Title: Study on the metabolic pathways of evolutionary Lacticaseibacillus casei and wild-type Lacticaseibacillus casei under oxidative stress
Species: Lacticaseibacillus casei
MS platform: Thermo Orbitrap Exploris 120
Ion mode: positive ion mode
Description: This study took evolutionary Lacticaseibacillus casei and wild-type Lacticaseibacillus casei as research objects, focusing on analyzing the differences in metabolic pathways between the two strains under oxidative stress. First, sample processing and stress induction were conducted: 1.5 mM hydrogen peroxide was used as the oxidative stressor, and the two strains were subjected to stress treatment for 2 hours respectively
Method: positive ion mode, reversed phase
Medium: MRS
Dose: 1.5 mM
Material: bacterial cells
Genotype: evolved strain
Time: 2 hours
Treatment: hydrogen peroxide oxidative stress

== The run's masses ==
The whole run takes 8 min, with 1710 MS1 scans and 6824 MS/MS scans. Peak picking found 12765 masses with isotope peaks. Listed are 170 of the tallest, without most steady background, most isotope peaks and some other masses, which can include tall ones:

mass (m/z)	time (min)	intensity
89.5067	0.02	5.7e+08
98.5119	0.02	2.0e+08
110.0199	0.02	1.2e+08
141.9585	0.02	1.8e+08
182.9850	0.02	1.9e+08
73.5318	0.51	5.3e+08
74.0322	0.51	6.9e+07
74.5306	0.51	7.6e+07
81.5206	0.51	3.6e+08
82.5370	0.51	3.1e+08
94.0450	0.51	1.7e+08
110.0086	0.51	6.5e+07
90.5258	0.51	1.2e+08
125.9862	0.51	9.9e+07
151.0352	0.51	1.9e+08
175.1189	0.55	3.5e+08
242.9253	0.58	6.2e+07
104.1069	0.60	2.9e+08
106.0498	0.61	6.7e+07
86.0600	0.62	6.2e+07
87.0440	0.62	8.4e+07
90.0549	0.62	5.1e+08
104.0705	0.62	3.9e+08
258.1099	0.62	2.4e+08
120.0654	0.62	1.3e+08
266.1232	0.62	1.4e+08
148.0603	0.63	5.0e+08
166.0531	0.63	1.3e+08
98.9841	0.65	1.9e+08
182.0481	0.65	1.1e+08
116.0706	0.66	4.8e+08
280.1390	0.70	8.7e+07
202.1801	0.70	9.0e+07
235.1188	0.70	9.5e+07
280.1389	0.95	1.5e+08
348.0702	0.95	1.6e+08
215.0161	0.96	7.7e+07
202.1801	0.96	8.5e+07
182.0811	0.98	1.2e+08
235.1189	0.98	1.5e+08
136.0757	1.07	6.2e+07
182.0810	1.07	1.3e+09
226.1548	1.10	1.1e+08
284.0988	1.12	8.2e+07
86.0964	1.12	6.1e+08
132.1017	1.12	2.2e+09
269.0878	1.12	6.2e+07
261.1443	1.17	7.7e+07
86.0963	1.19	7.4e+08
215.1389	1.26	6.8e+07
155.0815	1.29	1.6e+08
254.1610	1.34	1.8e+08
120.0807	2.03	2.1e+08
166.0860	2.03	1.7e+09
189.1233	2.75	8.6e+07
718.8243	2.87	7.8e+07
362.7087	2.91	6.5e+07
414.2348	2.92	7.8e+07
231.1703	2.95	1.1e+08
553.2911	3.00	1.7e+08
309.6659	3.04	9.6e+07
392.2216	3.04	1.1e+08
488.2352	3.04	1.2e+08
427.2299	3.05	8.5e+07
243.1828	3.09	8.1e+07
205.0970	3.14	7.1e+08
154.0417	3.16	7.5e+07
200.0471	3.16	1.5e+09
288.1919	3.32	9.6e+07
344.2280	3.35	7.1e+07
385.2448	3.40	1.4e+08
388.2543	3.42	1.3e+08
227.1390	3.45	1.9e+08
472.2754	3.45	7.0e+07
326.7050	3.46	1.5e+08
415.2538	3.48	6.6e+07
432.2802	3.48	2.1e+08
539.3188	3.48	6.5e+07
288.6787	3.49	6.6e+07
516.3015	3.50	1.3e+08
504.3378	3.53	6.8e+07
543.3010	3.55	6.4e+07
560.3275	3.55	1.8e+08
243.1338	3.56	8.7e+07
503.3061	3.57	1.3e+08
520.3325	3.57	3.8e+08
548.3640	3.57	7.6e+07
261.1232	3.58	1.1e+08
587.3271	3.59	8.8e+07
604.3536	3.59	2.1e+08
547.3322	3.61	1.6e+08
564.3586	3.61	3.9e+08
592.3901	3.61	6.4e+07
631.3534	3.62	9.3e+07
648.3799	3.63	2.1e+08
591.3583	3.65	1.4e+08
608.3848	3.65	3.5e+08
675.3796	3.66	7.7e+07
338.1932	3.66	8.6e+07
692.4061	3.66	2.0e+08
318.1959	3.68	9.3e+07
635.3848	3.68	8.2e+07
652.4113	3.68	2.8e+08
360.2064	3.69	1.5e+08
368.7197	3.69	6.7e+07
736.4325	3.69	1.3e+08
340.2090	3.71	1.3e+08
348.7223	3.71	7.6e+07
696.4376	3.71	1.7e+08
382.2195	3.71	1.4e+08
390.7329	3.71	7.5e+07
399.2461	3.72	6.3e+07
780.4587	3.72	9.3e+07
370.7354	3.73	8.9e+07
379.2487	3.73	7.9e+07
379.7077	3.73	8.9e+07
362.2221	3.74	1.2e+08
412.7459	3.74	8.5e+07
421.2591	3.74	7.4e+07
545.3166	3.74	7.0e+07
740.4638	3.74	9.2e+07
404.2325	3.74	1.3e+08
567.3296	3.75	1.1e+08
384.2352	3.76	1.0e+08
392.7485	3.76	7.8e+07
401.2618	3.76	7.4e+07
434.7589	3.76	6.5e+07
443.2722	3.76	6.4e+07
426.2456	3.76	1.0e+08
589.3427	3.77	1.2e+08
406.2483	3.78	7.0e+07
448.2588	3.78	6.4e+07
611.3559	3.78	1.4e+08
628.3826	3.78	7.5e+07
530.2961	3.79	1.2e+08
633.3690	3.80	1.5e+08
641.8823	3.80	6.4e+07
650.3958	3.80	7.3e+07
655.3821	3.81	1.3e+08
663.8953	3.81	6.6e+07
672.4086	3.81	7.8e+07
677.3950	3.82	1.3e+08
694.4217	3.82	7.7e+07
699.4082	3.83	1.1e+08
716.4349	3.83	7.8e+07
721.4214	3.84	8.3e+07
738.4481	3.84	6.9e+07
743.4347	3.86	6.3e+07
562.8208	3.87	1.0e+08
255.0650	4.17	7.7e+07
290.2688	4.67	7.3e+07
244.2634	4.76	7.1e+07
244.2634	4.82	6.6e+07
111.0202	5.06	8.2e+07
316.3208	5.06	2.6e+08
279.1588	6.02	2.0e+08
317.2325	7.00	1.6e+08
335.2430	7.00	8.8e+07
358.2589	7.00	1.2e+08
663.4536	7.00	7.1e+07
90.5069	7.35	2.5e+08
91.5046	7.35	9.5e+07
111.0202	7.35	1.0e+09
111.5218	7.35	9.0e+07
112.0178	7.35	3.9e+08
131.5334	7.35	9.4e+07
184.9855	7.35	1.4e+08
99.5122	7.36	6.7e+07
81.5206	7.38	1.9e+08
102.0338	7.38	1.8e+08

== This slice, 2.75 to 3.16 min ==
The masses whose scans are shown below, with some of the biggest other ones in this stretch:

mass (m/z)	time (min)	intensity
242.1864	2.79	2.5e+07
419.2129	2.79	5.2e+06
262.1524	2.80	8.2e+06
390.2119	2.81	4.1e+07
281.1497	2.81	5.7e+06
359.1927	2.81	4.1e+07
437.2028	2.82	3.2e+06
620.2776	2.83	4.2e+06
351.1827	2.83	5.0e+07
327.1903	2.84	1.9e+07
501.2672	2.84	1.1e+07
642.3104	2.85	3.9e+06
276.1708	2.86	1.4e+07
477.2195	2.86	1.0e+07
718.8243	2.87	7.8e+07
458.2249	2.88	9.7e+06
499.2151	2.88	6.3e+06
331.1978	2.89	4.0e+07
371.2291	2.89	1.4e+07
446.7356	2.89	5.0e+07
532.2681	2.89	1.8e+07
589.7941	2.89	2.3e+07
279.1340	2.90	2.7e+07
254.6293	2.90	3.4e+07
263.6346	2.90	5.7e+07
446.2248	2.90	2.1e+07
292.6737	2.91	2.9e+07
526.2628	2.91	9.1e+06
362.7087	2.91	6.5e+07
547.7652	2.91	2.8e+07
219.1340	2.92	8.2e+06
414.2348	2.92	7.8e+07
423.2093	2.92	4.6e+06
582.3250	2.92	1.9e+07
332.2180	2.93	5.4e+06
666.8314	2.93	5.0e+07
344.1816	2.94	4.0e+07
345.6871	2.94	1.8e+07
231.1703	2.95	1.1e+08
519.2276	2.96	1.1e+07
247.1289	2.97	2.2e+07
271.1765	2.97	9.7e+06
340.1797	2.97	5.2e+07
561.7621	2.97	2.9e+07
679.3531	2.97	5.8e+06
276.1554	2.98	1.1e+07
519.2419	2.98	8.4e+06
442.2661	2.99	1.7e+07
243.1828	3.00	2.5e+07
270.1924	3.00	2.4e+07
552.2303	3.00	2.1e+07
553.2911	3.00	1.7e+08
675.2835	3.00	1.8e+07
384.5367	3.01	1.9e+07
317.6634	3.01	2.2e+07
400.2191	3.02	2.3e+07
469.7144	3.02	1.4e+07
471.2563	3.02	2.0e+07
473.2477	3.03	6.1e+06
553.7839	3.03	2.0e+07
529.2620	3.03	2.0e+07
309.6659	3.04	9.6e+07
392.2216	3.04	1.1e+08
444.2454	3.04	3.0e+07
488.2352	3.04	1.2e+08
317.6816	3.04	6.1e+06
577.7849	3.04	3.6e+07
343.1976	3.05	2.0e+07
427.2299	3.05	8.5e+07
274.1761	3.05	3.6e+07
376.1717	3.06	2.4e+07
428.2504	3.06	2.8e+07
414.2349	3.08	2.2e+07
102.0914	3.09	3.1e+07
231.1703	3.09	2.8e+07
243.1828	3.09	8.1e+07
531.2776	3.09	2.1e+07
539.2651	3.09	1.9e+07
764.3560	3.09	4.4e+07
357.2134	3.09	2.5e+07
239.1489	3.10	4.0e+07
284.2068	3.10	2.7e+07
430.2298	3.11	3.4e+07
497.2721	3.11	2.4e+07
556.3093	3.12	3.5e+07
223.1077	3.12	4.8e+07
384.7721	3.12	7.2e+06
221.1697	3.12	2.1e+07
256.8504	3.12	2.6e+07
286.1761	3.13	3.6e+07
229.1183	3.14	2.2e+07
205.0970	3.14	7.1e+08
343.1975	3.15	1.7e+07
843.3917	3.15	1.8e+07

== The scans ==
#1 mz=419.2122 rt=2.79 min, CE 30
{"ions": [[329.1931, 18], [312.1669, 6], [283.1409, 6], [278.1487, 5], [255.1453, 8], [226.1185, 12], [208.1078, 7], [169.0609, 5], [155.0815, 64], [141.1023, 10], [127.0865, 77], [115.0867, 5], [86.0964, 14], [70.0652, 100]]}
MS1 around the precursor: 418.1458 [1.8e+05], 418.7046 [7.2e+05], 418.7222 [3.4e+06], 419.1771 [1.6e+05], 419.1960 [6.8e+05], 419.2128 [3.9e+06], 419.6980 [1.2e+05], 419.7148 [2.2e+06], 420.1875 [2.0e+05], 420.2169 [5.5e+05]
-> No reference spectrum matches. Formula: undetermined. Low-mass fragments fit 169.0609 C7H9N2O3+, 155.0815 C7H11N2O2+, 141.1023 C7H13N2O+, 127.0865 C6H11N2O+, 86.0964 C5H12N+, 70.0652 C4H8N+. The spectrum may be mixed.

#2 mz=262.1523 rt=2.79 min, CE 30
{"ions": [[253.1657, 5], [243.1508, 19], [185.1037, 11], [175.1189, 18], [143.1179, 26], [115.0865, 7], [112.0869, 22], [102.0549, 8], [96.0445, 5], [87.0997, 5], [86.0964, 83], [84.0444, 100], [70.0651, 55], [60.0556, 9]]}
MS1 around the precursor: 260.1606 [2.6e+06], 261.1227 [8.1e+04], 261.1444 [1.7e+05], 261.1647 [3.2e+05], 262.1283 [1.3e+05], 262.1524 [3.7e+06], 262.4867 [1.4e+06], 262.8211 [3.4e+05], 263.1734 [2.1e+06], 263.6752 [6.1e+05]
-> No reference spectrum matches. Formula: undetermined. Low-mass fragments fit 143.1179 C7H15N2O+, 115.0865 C5H11N2O+, 112.0869 C5H10N3+, 102.0549 C4H8NO2+, 96.0445 C5H6NO+, 86.0964 C5H12N+, 84.0444 C4H6NO+, 70.0651 C4H8N+.

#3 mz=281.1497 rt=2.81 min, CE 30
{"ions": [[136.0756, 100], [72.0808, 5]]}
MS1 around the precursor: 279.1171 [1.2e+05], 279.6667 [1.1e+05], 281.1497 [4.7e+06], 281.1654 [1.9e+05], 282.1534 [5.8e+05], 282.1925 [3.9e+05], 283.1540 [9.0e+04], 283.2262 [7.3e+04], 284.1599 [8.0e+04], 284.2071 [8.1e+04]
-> Putatively Tyrosyl-Valine (C14H20N2O4, [M+H]+): N(C(=O)C(N)Cc1ccc(O)cc1)C(C(=O)O)C(C)C. Class: Organic acids and derivatives > Carboxylic acids and derivatives.
Fragment ions: 72.0808 = C4H10N+ valine immonium | 136.0756 = C8H10NO+ tyrosine immonium

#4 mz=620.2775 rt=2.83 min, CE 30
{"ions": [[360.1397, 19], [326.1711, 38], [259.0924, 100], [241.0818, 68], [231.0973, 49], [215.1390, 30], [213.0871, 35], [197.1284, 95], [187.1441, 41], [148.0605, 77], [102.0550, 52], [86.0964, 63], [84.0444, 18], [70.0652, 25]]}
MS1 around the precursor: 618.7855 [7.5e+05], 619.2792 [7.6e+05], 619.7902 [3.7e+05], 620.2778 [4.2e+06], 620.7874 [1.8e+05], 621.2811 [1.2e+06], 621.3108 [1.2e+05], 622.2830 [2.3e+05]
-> Likely formula C25H41N5O13 ([M+H]+, ion C25H42N5O13+). (p = 0.97). Class: Polypeptides.
Fragment ions: 70.0652 = C4H8N+ | 84.0444 = C4H6NO+ | 86.0964 = C5H12N+ | 102.0550 = C4H8NO2+ | 148.0605 = C5H10NO4+ | 187.1441 = C9H19N2O2+ | 197.1284 = C10H17N2O2+ | 213.0871 = C9H13N2O4+ | 215.1390 = C10H19N2O3+ | 231.0973 = C9H15N2O5+ | 241.0818 = C10H13N2O5+ | 259.0924 = C10H15N2O6+ | 326.1711 = C15H24N3O5+ | 360.1397 = C14H22N3O8+
Chance of each structure for C25H41N5O13 [M+H]+: CC(C)CC(N)C(=O)NC(C(=O)NC(CCC(=O)O)C(=O)NC(CCC(=O)O)C(=O)NC(CCC(=O)O)C(=O)O)C(C)O (in silico), p=0.09 | CCC(C)C(N)C(=O)NC(C(=O)NC(CCC(=O)O)C(=O)NC(CCC(=O)O)C(=O)NC(CCC(=O)O)C(=O)O)C(C)O (in silico), p=0.04 | none of these, p=0.87

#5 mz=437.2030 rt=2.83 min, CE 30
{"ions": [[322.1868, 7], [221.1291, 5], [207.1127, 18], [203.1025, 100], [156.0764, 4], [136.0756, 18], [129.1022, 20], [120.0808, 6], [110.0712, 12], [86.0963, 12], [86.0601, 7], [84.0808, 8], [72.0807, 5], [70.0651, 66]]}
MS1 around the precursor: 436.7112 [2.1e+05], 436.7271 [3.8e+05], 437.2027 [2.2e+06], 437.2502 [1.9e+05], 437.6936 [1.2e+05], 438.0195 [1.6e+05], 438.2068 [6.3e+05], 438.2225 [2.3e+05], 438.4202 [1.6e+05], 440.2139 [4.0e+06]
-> Likely formula C20H28N4O7 ([M+H]+, ion C20H29N4O7+). (p = 0.95). Class: Polypeptides.
Fragment ions: 70.0651 = C4H8N+ | 72.0807 = C4H10N+ | 84.0808 = C5H10N+ | 86.0601 = C4H8NO+ | 86.0963 = C5H12N+ | 110.0712 = C5H8N3+ | 120.0808 = C8H10N+ | 129.1022 = C6H13N2O+ | 136.0756 = C8H10NO+ | 156.0764 = C6H10N3O2+ | 203.1025 = C8H15N2O4+ | 207.1127 = C11H15N2O2+ | 221.1291 = C12H17N2O2+
Chance of each structure for C20H28N4O7 [M+H]+: CC(NC(=O)C(N)Cc1ccc(O)cc1)C(=O)N1CCCC1C(=O)NC(CO)C(=O)O (in silico), p=0.10 | CC(N)C(=O)NC(Cc1ccc(O)cc1)C(=O)N1CCCC1C(=O)NC(CO)C(=O)O (in silico), p=0.06 | none of these, p=0.84

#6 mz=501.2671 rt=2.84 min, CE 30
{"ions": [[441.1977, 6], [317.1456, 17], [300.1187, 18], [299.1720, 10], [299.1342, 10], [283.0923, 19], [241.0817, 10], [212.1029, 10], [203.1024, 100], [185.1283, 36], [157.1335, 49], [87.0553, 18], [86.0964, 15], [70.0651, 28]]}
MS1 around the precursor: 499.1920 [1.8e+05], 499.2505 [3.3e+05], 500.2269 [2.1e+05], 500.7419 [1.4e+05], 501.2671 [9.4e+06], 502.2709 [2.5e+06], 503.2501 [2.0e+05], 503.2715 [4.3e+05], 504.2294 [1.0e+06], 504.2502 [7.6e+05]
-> Likely formula C21H36N6O8 ([M+H]+, ion C21H37N6O8+). (p = 0.98). Class: Polypeptides.
Fragment ions: 70.0651 = C4H8N+ | 86.0964 = C5H12N+ | 87.0553 = C3H7N2O+ | 157.1335 = C8H17N2O+ | 185.1283 = C9H17N2O2+ | 203.1024 = C8H15N2O4+ | 212.1029 = C9H14N3O3+ | 241.0817 = C10H13N2O5+ | 283.0923 = C12H15N2O6+ | 299.1342 = C12H19N4O5+ | 299.1720 = C13H23N4O4+ | 300.1187 = C12H18N3O6+ | 317.1456 = C12H21N4O6+ | 441.1977 = C19H29N4O8+

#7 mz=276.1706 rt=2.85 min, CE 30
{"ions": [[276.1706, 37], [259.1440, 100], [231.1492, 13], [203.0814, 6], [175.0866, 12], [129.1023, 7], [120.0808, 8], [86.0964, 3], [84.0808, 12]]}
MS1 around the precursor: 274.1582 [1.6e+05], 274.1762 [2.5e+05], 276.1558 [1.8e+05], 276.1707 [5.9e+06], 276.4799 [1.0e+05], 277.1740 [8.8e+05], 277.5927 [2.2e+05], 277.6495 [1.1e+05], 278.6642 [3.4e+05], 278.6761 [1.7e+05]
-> Likely formula C15H21N3O2 ([M+H]+, ion C15H22N3O2+). (p = 0.71). Class: Carboxylic acids and derivatives.
Fragment ions: 84.0808 = C5H10N+ | 120.0808 = C8H10N+ | 129.1023 = C6H13N2O+ | 175.0866 = C10H11N2O+ | 203.0814 = C11H11N2O2+ | 231.1492 = C14H19N2O+ | 259.1440 = C15H19N2O2+ | 276.1706 = C15H22N3O2+ precursor
Chance of each structure for C15H21N3O2 [M+H]+: 3-(4-aminobutyl)-6-benzylpiperazine-2,5-dione, NCCCCC1NC(=O)C(Cc2ccccc2)NC1=O, p=0.39 | none of these, p=0.61

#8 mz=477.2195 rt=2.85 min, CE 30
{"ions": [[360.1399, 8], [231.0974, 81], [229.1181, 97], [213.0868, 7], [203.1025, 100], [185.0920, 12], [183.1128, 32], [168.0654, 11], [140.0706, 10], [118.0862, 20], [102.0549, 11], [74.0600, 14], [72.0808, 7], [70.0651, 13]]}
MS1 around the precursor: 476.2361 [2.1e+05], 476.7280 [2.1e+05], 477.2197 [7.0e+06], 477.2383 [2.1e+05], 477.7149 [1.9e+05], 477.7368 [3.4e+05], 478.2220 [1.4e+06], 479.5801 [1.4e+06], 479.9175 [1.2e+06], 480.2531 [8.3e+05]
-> Likely formula C19H32N4O10 ([M+H]+, ion C19H33N4O10+). (p = 1.00). Class: Polypeptides.
Fragment ions: 70.0651 = C4H8N+ | 72.0808 = C4H10N+ | 74.0600 = C3H8NO+ | 102.0549 = C4H8NO2+ | 118.0862 = C5H12NO2+ | 140.0706 = C7H10NO2+ | 168.0654 = C8H10NO3+ | 183.1128 = C9H15N2O2+ | 185.0920 = C8H13N2O3+ | 203.1025 = C8H15N2O4+ | 213.0868 = C9H13N2O4+ | 229.1181 = C10H17N2O4+ | 231.0974 = C9H15N2O5+ | 360.1399 = C14H22N3O8+
Chance of each structure for C19H32N4O10 [M+H]+: CC(C)C(NC(=O)C(CCC(=O)O)NC(=O)C(CCC(=O)O)NC(=O)C(N)C(C)O)C(=O)O (in silico), p=0.16 | none of these, p=0.84

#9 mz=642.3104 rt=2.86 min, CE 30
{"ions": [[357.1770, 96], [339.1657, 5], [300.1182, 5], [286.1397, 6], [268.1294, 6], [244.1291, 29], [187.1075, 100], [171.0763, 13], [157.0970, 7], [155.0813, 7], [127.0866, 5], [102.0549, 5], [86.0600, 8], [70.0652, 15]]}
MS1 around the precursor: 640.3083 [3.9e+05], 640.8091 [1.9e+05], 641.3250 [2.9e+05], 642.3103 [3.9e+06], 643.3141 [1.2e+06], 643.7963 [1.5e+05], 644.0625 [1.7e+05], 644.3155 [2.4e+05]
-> Likely formula C27H43N7O11 ([M+H]+, ion C27H44N7O11+). (p = 0.92).
Fragment ions: 70.0652 = C4H8N+ | 86.0600 = C4H8NO+ | 102.0549 = C4H8NO2+ | 127.0866 = C6H11N2O+ | 155.0813 = C7H11N2O2+ | 157.0970 = C7H13N2O2+ | 171.0763 = C7H11N2O3+ | 187.1075 = C8H15N2O3+ | 244.1291 = C10H18N3O4+ | 286.1397 = C12H20N3O5+ | 300.1182 = C12H18N3O6+ | 357.1770 = C15H25N4O6+

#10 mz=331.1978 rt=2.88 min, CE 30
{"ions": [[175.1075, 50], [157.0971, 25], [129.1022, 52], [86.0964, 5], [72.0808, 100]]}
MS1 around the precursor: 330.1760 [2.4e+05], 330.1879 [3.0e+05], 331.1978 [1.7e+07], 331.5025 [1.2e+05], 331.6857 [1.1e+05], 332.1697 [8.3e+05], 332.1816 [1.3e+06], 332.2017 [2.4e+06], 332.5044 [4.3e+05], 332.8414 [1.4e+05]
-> Likely formula C14H26N4O5 ([M+H]+, ion C14H27N4O5+). (p = 0.98).
Fragment ions: 72.0808 = C4H10N+ | 86.0964 = C5H12N+ | 129.1022 = C6H13N2O+ | 157.0971 = C7H13N2O2+ | 175.1075 = C7H15N2O3+

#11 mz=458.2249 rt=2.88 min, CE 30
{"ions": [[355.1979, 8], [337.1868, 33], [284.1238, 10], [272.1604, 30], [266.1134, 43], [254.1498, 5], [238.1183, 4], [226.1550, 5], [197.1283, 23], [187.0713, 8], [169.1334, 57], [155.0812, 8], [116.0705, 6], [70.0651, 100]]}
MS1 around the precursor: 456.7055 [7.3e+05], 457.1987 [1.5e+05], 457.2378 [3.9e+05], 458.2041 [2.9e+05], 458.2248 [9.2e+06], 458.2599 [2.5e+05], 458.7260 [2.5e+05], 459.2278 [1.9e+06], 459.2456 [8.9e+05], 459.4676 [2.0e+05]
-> Likely formula C19H31N5O8 ([M+H]+, ion C19H32N5O8+). (p = 0.99). Class: Polypeptides.
Fragment ions: 70.0651 = C4H8N+ | 116.0705 = C5H10NO2+ | 155.0812 = C7H11N2O2+ | 169.1334 = C9H17N2O+ | 187.0713 = C7H11N2O4+ | 197.1283 = C10H17N2O2+ | 226.1550 = C11H20N3O2+ | 238.1183 = C11H16N3O3+ | 254.1498 = C12H20N3O3+ | 266.1134 = C12H16N3O4+ | 272.1604 = C12H22N3O4+ | 284.1238 = C12H18N3O5+ | 337.1868 = C16H25N4O4+ | 355.1979 = C16H27N4O5+
Chance of each structure for C19H31N5O8 [M+H]+: CC(C)C(NC(=O)C1CCCN1C(=O)CNC(=O)C(N)CCC(=O)O)C(=O)NCC(=O)O (in silico), p=0.15 | CC(C)C(NC(=O)C1CCCN1C(=O)C(CCC(=O)O)NC(=O)CN)C(=O)NCC(=O)O (in silico), p=0.03 | none of these, p=0.82

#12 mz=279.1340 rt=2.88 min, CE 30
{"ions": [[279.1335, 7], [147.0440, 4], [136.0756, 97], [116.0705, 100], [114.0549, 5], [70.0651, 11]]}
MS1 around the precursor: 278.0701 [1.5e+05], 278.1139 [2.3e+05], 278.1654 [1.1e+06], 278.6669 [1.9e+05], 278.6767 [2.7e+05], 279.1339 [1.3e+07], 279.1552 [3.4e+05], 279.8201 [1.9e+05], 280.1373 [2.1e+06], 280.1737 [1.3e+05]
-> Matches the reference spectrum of tyrosyl-proline. Formula C14H18N2O4, ion [M+H]+, structure C(=O)(O)C1CCCN1C(=O)C(N)Cc1ccc(O)cc1. Belongs to Carboxylic acids and derivatives.
Fragment ions: 70.0651 = C4H8N+ pyrrolinium (proline/pyrrolidine immonium) | 114.0549 = C5H8NO2+ (*N1CCCC1C(=O)O) | 116.0705 = C5H10NO2+ (*N1CCCC1C(=O)O) | 136.0756 = C8H10NO+ tyrosine immonium | 147.0440 = C9H7O2+ | 279.1335 = C14H19N2O4+ precursor

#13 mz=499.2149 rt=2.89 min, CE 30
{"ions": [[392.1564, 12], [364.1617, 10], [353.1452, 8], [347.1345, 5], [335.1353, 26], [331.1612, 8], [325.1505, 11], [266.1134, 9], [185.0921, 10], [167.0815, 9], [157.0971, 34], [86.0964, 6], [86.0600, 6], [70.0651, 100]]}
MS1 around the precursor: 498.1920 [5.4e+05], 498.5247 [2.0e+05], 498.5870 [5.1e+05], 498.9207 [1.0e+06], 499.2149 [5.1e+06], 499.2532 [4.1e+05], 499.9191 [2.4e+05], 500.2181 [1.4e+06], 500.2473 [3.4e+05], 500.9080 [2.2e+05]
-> Likely formula C20H30N6O9 ([M+H]+, ion C20H31N6O9+). (p = 0.92). Class: Polypeptides.
Fragment ions: 70.0651 = C4H8N+ | 86.0600 = C4H8NO+ | 86.0964 = C5H12N+ | 157.0971 = C7H13N2O2+ | 167.0815 = C8H11N2O2+ | 185.0921 = C8H13N2O3+ | 266.1134 = C12H16N3O4+ | 325.1505 = C14H21N4O5+ | 331.1612 = C13H23N4O6+ | 335.1353 = C15H19N4O5+ | 353.1452 = C15H21N4O6+ | 364.1617 = C16H22N5O5+ | 392.1564 = C17H22N5O6+
Chance of each structure for C20H30N6O9 [M+H]+: CC(NC(=O)CNC(=O)C(CO)NC(=O)C1CCCN1C(=O)CNC(=O)C1CCC(=O)N1)C(=O)O (in silico), p=0.20 | none of these, p=0.80

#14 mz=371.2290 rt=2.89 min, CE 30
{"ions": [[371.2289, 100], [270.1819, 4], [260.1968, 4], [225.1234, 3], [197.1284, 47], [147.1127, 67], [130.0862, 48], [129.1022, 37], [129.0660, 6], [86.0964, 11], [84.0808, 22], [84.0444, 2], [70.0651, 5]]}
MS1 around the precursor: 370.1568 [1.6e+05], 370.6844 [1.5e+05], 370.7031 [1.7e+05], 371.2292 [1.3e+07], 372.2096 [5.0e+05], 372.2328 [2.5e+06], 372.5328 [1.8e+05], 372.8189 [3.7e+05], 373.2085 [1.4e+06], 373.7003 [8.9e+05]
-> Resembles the [M+H]+ spectrum of PyroGlu-Pro-Lys (NCCCCC(NC(=O)C1CCCN1C(=O)C1CCC(=O)N1)C(=O)O, m/z 355.1976); the precursor differs by +CH4. So [M+H]+ of C17H30N4O5. The formula is firmer than the structure.
Fragment ions: 70.0651 = C4H8N+ | 84.0444 = C4H6NO+ | 84.0808 = C5H10N+ | 86.0964 = C5H12N+ | 129.1022 = C6H13N2O+ | 130.0862 = C6H12NO2+ | 147.1127 = C6H15N2O2+ | 197.1284 = C10H17N2O2+ | 225.1234 = C11H17N2O3+ | 260.1968 = C12H26N3O3+ | 371.2289 = C17H31N4O5+ precursor

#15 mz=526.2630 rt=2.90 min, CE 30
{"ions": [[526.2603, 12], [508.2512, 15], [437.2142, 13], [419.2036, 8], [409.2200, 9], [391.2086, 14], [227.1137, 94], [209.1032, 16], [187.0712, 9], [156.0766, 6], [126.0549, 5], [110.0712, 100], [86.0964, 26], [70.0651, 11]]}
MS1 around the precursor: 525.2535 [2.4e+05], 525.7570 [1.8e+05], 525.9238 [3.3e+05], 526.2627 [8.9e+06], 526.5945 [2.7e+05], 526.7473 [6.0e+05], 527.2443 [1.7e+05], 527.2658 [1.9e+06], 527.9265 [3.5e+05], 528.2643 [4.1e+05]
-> Likely formula C22H35N7O8 ([M+H]+, ion C22H36N7O8+). (p = 0.98). Class: Polypeptides.
Fragment ions: 70.0651 = C4H8N+ | 86.0964 = C5H12N+ | 110.0712 = C5H8N3+ | 126.0549 = C6H8NO2+ | 156.0766 = C6H10N3O2+ | 187.0712 = C7H11N2O4+ | 209.1032 = C9H13N4O2+ | 227.1137 = C9H15N4O3+ | 391.2086 = C18H27N6O4+ | 409.2200 = C18H29N6O5+ | 419.2036 = C19H27N6O5+ | 437.2142 = C19H29N6O6+ | 508.2512 = C22H34N7O7+ | 526.2603 = C22H36N7O8+ precursor
Chance of each structure for C22H35N7O8 [M+H]+: CCC(C)C(NC(=O)CNC(=O)C(N)CCC(=O)O)C(=O)NC(Cc1cnc[nH]1)C(=O)NC(C)C(=O)O (in silico), p=0.14 | CC(C)CC(NC(=O)CNC(=O)C(N)CCC(=O)O)C(=O)NC(Cc1cnc[nH]1)C(=O)NC(C)C(=O)O, p=0.08 | none of these, p=0.78

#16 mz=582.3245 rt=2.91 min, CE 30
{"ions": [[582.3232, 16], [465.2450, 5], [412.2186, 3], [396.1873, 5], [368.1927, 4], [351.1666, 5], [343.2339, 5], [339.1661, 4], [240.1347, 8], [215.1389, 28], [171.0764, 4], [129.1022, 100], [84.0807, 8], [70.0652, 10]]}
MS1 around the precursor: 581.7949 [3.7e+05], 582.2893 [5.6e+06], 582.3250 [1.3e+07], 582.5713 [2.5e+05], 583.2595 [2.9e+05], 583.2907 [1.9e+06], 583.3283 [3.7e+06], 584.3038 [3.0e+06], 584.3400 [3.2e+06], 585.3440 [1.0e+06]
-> Likely formula C26H43N7O8 ([M+H]+, ion C26H44N7O8+). (p = 0.95). Class: Polypeptides.
Fragment ions: 70.0652 = C4H8N+ | 84.0807 = C5H10N+ | 129.1022 = C6H13N2O+ | 215.1389 = C10H19N2O3+ | 240.1347 = C11H18N3O3+ | 343.2339 = C16H31N4O4+ | 351.1666 = C16H23N4O5+ | 368.1927 = C16H26N5O5+ | 396.1873 = C17H26N5O6+ | 465.2450 = C21H33N6O6+ | 582.3232 = C26H44N7O8+ precursor

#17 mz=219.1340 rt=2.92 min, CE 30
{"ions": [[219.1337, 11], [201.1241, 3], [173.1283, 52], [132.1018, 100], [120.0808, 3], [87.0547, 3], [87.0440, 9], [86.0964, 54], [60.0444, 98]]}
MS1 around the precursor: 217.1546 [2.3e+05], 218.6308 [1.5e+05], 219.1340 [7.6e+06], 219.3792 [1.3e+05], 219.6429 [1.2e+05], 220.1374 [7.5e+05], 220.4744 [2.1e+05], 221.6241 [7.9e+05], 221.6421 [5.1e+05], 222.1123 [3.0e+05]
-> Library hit: Serylleucine; C9H18N2O4; [M+H]+; CC(C)CC(NC(=O)C(N)CO)C(=O)O. Regioisomers cannot be ruled out by MS2. (Organic acids and derivatives > Carboxylic acids and derivatives).
Fragment ions: 60.0444 = C2H6NO+ | 86.0964 = C5H12N+ | 87.0547 = C3H7N2O+ | 132.1018 = C6H14NO2+ | 173.1283 = C8H17N2O2+ | 201.1241 = C9H17N2O3+ | 219.1337 = C9H19N2O4+ precursor

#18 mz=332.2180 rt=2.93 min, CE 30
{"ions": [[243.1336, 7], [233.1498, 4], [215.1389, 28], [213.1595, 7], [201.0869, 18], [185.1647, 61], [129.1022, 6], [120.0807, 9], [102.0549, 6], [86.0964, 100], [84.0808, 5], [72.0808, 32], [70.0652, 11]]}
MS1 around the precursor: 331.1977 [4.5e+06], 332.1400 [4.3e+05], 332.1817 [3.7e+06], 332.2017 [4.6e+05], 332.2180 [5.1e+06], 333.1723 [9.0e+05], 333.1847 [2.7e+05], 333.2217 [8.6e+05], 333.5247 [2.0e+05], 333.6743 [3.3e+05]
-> Likely formula C15H29N3O5 ([M+H]+, ion C15H30N3O5+). (p = 0.96).
Fragment ions: 70.0652 = C4H8N+ | 72.0808 = C4H10N+ | 84.0808 = C5H10N+ | 86.0964 = C5H12N+ | 102.0549 = C4H8NO2+ | 120.0807 = C8H10N+ | 129.1022 = C6H13N2O+ | 185.1647 = C10H21N2O+ | 201.0869 = C8H13N2O4+ | 213.1595 = C11H21N2O2+ | 215.1389 = C10H19N2O3+ | 233.1498 = C10H21N2O4+ | 243.1336 = C11H19N2O4+
Chance of each structure for C15H29N3O5 [M+H]+: Leu-Val-Thr, CC(C)CC(N)C(=O)NC(C(=O)NC(C(=O)O)C(C)O)C(C)C, p=0.09 | Val-Leu-Thr, CC(C)CC(NC(=O)C(N)C(C)C)C(=O)NC(C(=O)O)C(C)O, p=0.05 | Ile-Val-Thr, CCC(C)C(N)C(=O)NC(C(=O)NC(C(=O)O)C(C)O)C(C)C, p=0.04 | none of these, p=0.82

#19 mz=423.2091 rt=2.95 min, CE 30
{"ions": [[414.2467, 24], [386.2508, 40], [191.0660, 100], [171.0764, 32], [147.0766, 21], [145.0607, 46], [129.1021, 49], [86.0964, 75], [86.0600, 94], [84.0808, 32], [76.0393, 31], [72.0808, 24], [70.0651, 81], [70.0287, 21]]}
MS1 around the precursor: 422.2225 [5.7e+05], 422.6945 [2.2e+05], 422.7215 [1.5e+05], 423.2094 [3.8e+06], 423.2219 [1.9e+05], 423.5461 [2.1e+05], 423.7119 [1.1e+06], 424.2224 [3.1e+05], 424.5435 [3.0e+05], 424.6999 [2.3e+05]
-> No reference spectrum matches. Formula: undetermined. Low-mass fragments fit 171.0764 C7H11N2O3+, 147.0766 C5H11N2O3+, 145.0607 C5H9N2O3+, 129.1021 C6H13N2O+, 86.0964 C5H12N+, 86.0600 C4H8NO+, 84.0808 C5H10N+, 76.0393 C2H6NO2+, 72.0808 C4H10N+, 70.0651 C4H8N+, 70.0287 C3H4NO+.

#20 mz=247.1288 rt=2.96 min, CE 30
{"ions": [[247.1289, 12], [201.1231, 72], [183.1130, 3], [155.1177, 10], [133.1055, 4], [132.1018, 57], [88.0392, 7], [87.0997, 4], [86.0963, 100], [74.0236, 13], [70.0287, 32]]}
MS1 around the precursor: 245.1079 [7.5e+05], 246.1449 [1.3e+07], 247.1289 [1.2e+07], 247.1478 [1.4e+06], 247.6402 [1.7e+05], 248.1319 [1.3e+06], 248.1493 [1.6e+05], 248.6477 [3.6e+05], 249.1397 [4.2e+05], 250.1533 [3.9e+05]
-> Likely formula C10H18N2O5 ([M+H]+, ion C10H19N2O5+). (p = 0.99).
Fragment ions: 70.0287 = C3H4NO+ | 74.0236 = C2H4NO2+ | 86.0963 = C5H12N+ | 88.0392 = C3H6NO2+ | 132.1018 = C6H14NO2+ | 155.1177 = C8H15N2O+ | 201.1231 = C9H17N2O3+ | 247.1289 = C10H19N2O5+ precursor
Chance of each structure for C10H18N2O5 [M+H]+: beta-Aspartylleucine, CC(C)CC(NC(=O)CC(N)C(=O)O)C(=O)O, p=0.43 | Asp-Ile, CCC(C)C(NC(=O)C(N)CC(=O)O)C(=O)O, p=0.03 | none of these, p=0.54

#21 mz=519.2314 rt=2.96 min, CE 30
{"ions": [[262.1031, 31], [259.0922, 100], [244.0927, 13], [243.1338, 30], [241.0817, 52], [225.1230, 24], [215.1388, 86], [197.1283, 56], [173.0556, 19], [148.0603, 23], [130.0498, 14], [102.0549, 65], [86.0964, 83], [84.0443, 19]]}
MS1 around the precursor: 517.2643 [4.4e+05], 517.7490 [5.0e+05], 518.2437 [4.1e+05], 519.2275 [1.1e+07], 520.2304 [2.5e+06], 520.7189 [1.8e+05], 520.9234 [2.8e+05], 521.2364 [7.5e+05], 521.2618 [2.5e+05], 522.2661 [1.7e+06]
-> Likely formula C21H34N4O11 ([M+H]+, ion C21H35N4O11+). (p = 0.97). Class: Polypeptides.
Fragment ions: 84.0443 = C4H6NO+ | 86.0964 = C5H12N+ | 102.0549 = C4H8NO2+ | 130.0498 = C5H8NO3+ | 148.0603 = C5H10NO4+ | 173.0556 = C6H9N2O4+ | 197.1283 = C10H17N2O2+ | 215.1388 = C10H19N2O3+ | 225.1230 = C11H17N2O3+ | 241.0817 = C10H13N2O5+ | 243.1338 = C11H19N2O4+ | 244.0927 = C9H14N3O5+ | 259.0922 = C10H15N2O6+ | 262.1031 = C9H16N3O6+
Chance of each structure for C21H34N4O11 [M+H]+: CC(C)CC(NC(=O)C(N)CCC(=O)O)C(=O)NC(CCC(=O)O)C(=O)NC(CCC(=O)O)C(=O)O (in silico), p=0.15 | none of these, p=0.85

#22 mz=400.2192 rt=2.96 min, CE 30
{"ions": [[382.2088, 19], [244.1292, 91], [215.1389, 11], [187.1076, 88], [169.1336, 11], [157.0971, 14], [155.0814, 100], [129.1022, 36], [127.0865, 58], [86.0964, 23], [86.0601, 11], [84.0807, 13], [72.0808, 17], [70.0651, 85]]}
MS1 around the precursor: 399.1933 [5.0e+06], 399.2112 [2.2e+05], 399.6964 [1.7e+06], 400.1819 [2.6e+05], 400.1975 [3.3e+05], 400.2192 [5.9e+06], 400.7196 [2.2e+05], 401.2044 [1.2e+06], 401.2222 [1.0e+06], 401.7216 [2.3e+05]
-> Reads as multiply charged ion. This ion alone may not settle the call. (p = 0.90)

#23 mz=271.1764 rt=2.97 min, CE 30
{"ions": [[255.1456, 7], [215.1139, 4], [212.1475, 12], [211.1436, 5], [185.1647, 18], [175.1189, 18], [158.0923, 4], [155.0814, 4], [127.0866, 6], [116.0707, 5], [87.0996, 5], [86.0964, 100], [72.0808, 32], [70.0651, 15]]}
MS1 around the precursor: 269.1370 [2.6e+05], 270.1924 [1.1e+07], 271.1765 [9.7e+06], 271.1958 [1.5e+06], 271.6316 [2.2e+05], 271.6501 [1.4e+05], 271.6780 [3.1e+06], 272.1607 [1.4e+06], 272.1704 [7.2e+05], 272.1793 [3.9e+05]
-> Ion formula probably C12H23N4O3+. (p = 0.81).
Fragment ions: 70.0651 = C4H8N+ | 72.0808 = C4H10N+ | 86.0964 = C5H12N+ | 116.0707 = C5H10NO2+ | 127.0866 = C6H11N2O+ | 175.1189 = C6H15N4O2+ | 185.1647 = C10H21N2O+ | 211.1436 = C11H19N2O2+ | 255.1456 = C11H19N4O3+

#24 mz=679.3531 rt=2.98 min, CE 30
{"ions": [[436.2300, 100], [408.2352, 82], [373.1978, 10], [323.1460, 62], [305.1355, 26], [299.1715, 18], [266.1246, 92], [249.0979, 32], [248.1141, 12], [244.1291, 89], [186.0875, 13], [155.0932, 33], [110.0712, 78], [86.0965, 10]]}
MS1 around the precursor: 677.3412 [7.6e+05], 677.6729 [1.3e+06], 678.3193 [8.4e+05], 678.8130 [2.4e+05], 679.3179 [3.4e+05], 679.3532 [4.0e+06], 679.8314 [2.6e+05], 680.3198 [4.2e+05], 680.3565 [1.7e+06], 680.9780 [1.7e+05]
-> Likely formula C29H46N10O9 ([M+H]+, ion C29H47N10O9+). (p = 0.98). Class: Polypeptides.
Fragment ions: 86.0965 = C5H12N+ | 110.0712 = C5H8N3+ | 155.0932 = C6H11N4O+ | 186.0875 = C7H12N3O3+ | 244.1291 = C10H18N3O4+ | 248.1141 = C11H14N5O2+ | 249.0979 = C11H13N4O3+ | 266.1246 = C11H16N5O3+ | 305.1355 = C13H17N6O3+ | 323.1460 = C13H19N6O4+ | 408.2352 = C18H30N7O4+ | 436.2300 = C19H30N7O5+
Chance of each structure for C29H46N10O9 [M+H]+: CC(C)CC(NC(=O)CNC(=O)C(CCC(N)=O)NC(=O)C(N)Cc1cnc[nH]1)C(=O)N1CCCC1C(=O)NC(CCC(N)=O)C(=O)O, p=0.46 | CCC(C)C(NC(=O)CNC(=O)C(CCC(N)=O)NC(=O)C(N)Cc1cnc[nH]1)C(=O)N1CCCC1C(=O)NC(CCC(N)=O)C(=O)O (in silico), p=0.05 | none of these, p=0.49

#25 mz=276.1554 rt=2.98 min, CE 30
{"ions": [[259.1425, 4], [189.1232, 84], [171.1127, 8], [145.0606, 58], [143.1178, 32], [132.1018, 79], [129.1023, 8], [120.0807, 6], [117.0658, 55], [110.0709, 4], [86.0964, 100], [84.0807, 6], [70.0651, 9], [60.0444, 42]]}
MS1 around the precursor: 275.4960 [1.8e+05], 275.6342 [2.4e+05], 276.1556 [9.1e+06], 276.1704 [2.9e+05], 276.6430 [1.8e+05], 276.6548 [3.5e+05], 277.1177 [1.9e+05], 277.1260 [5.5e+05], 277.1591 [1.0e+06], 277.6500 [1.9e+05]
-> Likely formula C11H21N3O5 ([M+H]+, ion C11H22N3O5+). (p = 1.00). Class: Carboxylic acids and derivatives.
Fragment ions: 60.0444 = C2H6NO+ | 70.0651 = C4H8N+ | 84.0807 = C5H10N+ | 86.0964 = C5H12N+ | 110.0709 = C5H8N3+ | 117.0658 = C4H9N2O2+ | 120.0807 = C8H10N+ | 129.1023 = C6H13N2O+ | 132.1018 = C6H14NO2+ | 143.1178 = C7H15N2O+ | 145.0606 = C5H9N2O3+ | 171.1127 = C8H15N2O2+ | 189.1232 = C8H17N2O3+
Chance of each structure for C11H21N3O5 [M+H]+: Ser-Gly-Leu, CC(C)CC(NC(=O)CNC(=O)C(N)CO)C(=O)O, p=0.45 | Ser-Gly-Ile, CCC(C)C(NC(=O)CNC(=O)C(N)CO)C(=O)O, p=0.05 | none of these, p=0.50

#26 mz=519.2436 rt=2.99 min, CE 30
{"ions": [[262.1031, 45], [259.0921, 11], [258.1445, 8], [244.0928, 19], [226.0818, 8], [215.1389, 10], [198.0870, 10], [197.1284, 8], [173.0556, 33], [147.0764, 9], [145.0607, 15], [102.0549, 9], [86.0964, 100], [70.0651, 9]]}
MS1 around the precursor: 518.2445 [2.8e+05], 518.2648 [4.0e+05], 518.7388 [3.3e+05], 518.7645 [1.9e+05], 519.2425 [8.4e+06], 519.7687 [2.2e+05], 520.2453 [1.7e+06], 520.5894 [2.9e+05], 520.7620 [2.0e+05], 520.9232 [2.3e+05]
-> C23H34F3N4O6+ fits the precursor's mass; [M+H]+ of C23H33F3N4O6. Structure not assigned.
Fragment ions: 70.0651 = C4H8N+ | 86.0964 = C5H12N+ | 102.0549 = C4H8NO2+ | 145.0607 = C5H9N2O3+ | 147.0764 = C5H11N2O3+ | 173.0556 = C6H9N2O4+ | 197.1284 = C10H17N2O2+ | 198.0870 = C8H12N3O3+ | 215.1389 = C10H19N2O3+ | 226.0818 = C9H12N3O4+ | 258.1445 = C11H20N3O4+

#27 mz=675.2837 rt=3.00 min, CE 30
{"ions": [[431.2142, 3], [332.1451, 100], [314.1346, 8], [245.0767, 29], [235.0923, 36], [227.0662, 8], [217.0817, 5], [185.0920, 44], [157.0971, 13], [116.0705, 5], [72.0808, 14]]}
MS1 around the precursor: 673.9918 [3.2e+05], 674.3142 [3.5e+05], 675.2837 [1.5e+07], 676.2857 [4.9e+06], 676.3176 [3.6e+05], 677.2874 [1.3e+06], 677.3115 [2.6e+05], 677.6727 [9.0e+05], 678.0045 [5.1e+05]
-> Likely formula C27H42N6O14 ([M+H]+, ion C27H43N6O14+). (p = 0.98). Class: Polypeptides.
Fragment ions: 72.0808 = C4H10N+ | 116.0705 = C5H10NO2+ | 157.0971 = C7H13N2O2+ | 185.0920 = C8H13N2O3+ | 217.0817 = C8H13N2O5+ | 227.0662 = C9H11N2O5+ | 235.0923 = C8H15N2O6+ | 245.0767 = C9H13N2O6+ | 314.1346 = C13H20N3O6+ | 332.1451 = C13H22N3O7+

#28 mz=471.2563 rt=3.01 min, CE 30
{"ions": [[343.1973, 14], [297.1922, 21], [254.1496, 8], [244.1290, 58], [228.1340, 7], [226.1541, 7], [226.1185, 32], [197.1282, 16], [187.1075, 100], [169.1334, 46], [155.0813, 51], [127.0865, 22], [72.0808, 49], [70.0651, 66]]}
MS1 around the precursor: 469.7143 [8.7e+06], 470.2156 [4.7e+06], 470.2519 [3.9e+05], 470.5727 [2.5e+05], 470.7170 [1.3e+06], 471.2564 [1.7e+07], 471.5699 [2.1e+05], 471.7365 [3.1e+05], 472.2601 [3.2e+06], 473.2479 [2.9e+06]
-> Likely formula C20H34N6O7 ([M+H]+, ion C20H35N6O7+). (p = 0.91). Class: Polypeptides.
Fragment ions: 70.0651 = C4H8N+ | 72.0808 = C4H10N+ | 127.0865 = C6H11N2O+ | 155.0813 = C7H11N2O2+ | 169.1334 = C9H17N2O+ | 187.1075 = C8H15N2O3+ | 197.1282 = C10H17N2O2+ | 226.1185 = C10H16N3O3+ | 226.1541 = C11H20N3O2+ | 228.1340 = C10H18N3O3+ | 244.1290 = C10H18N3O4+ | 254.1496 = C12H20N3O3+ | 297.1922 = C14H25N4O3+ | 343.1973 = C15H27N4O5+

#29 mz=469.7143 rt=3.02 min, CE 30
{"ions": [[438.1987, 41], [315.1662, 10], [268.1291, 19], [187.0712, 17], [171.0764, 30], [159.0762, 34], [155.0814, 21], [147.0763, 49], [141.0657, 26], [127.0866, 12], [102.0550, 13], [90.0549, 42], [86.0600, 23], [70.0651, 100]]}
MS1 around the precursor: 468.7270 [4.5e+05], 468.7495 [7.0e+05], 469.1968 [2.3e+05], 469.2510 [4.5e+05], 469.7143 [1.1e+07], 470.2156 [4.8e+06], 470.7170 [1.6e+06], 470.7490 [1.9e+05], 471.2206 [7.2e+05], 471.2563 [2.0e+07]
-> Reads as multiply charged ion. This ion alone may not settle the call. (p = 0.90)

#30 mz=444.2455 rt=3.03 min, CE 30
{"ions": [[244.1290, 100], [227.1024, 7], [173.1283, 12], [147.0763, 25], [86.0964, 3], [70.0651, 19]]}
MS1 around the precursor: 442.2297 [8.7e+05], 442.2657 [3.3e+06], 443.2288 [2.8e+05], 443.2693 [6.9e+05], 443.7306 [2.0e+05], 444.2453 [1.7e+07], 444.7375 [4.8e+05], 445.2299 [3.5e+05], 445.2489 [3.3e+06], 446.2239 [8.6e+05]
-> Likely formula C19H33N5O7 ([M+H]+, ion C19H34N5O7+). (p = 0.98).
Fragment ions: 70.0651 = C4H8N+ | 147.0763 = C5H11N2O3+ | 173.1283 = C8H17N2O2+ | 227.1024 = C10H15N2O4+ | 244.1290 = C10H18N3O4+
Chance of each structure for C19H33N5O7 [M+H]+: CCC(C)C(NC(=O)C(N)CO)C(=O)N1CCCC1C(=O)NC(CCC(N)=O)C(=O)O (in silico), p=0.13 | CC(C)CC(NC(=O)C(N)CO)C(=O)N1CCCC1C(=O)NC(CCC(N)=O)C(=O)O (in silico), p=0.06 | none of these, p=0.81

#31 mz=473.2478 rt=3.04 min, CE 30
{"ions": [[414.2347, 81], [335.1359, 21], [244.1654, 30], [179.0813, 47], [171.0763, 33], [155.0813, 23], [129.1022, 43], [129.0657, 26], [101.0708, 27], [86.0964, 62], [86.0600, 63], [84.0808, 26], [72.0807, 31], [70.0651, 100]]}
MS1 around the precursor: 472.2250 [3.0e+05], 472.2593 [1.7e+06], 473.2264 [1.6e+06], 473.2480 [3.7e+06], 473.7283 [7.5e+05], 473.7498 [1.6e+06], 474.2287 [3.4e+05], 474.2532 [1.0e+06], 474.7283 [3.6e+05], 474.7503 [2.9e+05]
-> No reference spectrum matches. Tentative formulas, best first: C21H34N6NaO5+ 0.08. Low-mass fragments fit 171.0763 C7H11N2O3+, 155.0813 C7H11N2O2+, 129.1022 C6H13N2O+, 129.0657 C5H9N2O2+, 101.0708 C4H9N2O+, 86.0964 C5H12N+, 86.0600 C4H8NO+, 84.0808 C5H10N+, 72.0807 C4H10N+, 70.0651 C4H8N+. The spectrum may be mixed.

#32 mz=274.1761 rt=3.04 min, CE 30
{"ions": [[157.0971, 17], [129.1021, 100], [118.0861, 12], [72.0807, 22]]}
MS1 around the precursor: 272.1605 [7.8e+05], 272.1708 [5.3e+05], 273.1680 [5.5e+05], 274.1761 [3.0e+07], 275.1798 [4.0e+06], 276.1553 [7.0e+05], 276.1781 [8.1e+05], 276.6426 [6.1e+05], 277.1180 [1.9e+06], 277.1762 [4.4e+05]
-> Likely formula C12H23N3O4 ([M+H]+, ion C12H24N3O4+). (p = 1.00).
Fragment ions: 72.0807 = C4H10N+ | 118.0861 = C5H12NO2+ | 129.1021 = C6H13N2O+ | 157.0971 = C7H13N2O2+
Chance of each structure for C12H23N3O4 [M+H]+: Gly-Val-Val, CC(C)C(NC(=O)C(NC(=O)CN)C(C)C)C(=O)O, p=0.45 | Val-Gly-Val, CC(C)C(N)C(=O)NCC(=O)NC(C(=O)O)C(C)C, p=0.05 | none of these, p=0.50

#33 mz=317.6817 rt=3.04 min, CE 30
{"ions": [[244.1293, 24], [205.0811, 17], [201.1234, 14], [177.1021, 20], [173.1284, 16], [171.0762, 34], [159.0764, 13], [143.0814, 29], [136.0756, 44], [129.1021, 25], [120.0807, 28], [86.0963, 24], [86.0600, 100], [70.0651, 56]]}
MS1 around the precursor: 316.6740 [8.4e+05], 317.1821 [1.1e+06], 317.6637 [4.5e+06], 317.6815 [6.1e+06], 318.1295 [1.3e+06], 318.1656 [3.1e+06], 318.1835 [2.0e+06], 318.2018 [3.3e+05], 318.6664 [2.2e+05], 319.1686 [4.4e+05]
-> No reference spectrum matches. Formula: undetermined. Low-mass fragments fit 86.0963 C5H12N+, 86.0600 C4H8NO+, 70.0651 C4H8N+. The spectrum may be mixed.

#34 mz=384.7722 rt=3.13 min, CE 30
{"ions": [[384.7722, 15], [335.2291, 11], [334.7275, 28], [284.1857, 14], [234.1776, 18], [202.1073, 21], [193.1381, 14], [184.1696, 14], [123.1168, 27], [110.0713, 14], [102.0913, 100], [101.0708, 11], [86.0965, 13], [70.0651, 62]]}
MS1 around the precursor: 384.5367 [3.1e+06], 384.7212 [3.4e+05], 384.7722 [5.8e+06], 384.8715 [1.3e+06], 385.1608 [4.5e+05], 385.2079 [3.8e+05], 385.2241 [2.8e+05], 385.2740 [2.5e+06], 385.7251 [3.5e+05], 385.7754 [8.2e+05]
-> Reads as multiply charged ion. This ion alone may not settle the call. (p = 0.90) The spectrum may be mixed.

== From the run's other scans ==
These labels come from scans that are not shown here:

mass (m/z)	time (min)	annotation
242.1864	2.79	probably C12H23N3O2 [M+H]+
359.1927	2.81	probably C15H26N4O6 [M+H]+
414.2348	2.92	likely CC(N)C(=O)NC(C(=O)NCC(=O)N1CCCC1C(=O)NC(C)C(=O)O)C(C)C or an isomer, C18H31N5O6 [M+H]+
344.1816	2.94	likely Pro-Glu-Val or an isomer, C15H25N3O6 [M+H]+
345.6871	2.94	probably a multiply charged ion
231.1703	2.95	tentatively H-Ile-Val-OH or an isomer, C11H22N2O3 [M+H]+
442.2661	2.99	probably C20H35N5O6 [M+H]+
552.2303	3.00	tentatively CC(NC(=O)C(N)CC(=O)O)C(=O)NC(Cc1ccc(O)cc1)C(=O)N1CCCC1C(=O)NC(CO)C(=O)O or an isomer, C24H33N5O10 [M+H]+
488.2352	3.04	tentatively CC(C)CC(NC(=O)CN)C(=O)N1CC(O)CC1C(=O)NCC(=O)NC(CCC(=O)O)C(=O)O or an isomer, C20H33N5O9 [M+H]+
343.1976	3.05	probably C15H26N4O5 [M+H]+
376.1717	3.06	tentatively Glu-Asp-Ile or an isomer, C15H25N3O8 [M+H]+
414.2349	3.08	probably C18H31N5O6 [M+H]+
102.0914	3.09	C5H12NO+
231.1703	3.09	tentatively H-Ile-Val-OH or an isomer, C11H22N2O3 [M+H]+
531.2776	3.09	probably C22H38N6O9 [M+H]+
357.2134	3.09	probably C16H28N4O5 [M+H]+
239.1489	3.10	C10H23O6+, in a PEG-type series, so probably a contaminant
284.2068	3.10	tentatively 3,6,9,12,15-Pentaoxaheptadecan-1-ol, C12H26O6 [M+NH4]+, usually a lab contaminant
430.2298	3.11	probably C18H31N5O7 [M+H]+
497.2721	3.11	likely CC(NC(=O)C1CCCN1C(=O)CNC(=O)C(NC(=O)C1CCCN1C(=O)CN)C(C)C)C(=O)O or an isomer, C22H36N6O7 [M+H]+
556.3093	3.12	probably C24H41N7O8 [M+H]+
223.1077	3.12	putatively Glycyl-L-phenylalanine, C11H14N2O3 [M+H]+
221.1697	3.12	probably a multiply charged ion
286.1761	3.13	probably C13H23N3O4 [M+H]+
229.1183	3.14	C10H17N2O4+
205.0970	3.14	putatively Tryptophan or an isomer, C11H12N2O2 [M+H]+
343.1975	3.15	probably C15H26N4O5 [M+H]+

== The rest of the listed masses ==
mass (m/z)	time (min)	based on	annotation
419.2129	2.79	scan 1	unknown
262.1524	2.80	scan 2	unknown
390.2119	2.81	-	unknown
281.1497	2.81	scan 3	putatively Tyrosyl-Valine, C14H20N2O4 [M+H]+
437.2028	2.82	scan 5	probably C20H28N4O7 [M+H]+
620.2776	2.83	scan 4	probably C25H41N5O13 [M+H]+
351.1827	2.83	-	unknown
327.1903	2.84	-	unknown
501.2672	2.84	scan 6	probably C21H36N6O8 [M+H]+
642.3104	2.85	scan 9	probably C27H43N7O11 [M+H]+
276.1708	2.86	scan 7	probably C15H21N3O2 [M+H]+
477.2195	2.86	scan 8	probably C19H32N4O10 [M+H]+
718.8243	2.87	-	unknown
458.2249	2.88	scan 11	probably C19H31N5O8 [M+H]+
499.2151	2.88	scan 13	probably C20H30N6O9 [M+H]+
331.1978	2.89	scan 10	probably C14H26N4O5 [M+H]+
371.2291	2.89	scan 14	probably C17H30N4O5 [M+H]+
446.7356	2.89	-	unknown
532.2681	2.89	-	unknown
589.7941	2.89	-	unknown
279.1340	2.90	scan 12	putatively tyrosyl-proline, C14H18N2O4 [M+H]+
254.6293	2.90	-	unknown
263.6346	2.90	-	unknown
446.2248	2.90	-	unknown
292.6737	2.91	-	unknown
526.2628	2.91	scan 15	probably C22H35N7O8 [M+H]+
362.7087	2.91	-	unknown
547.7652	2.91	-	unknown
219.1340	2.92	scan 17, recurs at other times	putatively Serylleucine or an isomer, C9H18N2O4 [M+H]+ (perhaps background, or a peak's tail)
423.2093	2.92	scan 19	unknown
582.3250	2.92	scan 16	probably C26H43N7O8 [M+H]+
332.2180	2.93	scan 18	probably C15H29N3O5 [M+H]+
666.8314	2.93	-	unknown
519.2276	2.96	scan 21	probably C21H34N4O11 [M+H]+
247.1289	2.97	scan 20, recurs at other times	probably C10H18N2O5 [M+H]+ (perhaps background, or a peak's tail)
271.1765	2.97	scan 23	tentatively C12H23N4O3+
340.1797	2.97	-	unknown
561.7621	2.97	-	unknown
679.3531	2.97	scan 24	probably C29H46N10O9 [M+H]+
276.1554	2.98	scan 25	probably C11H21N3O5 [M+H]+
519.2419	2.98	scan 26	probably C23H33F3N4O6 [M+H]+
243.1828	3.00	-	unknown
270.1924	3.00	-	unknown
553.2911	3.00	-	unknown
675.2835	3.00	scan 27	probably C27H42N6O14 [M+H]+
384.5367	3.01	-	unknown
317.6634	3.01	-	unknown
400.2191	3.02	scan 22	probably a multiply charged ion
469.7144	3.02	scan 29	probably a multiply charged ion
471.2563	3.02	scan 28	probably C20H34N6O7 [M+H]+
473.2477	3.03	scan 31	unknown
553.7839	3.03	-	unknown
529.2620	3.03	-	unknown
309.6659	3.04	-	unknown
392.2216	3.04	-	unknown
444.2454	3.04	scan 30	probably C19H33N5O7 [M+H]+
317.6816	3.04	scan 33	unknown
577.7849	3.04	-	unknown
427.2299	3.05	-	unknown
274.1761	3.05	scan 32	probably C12H23N3O4 [M+H]+
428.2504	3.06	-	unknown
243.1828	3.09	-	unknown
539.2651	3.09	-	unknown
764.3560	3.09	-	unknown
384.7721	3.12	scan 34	probably a multiply charged ion
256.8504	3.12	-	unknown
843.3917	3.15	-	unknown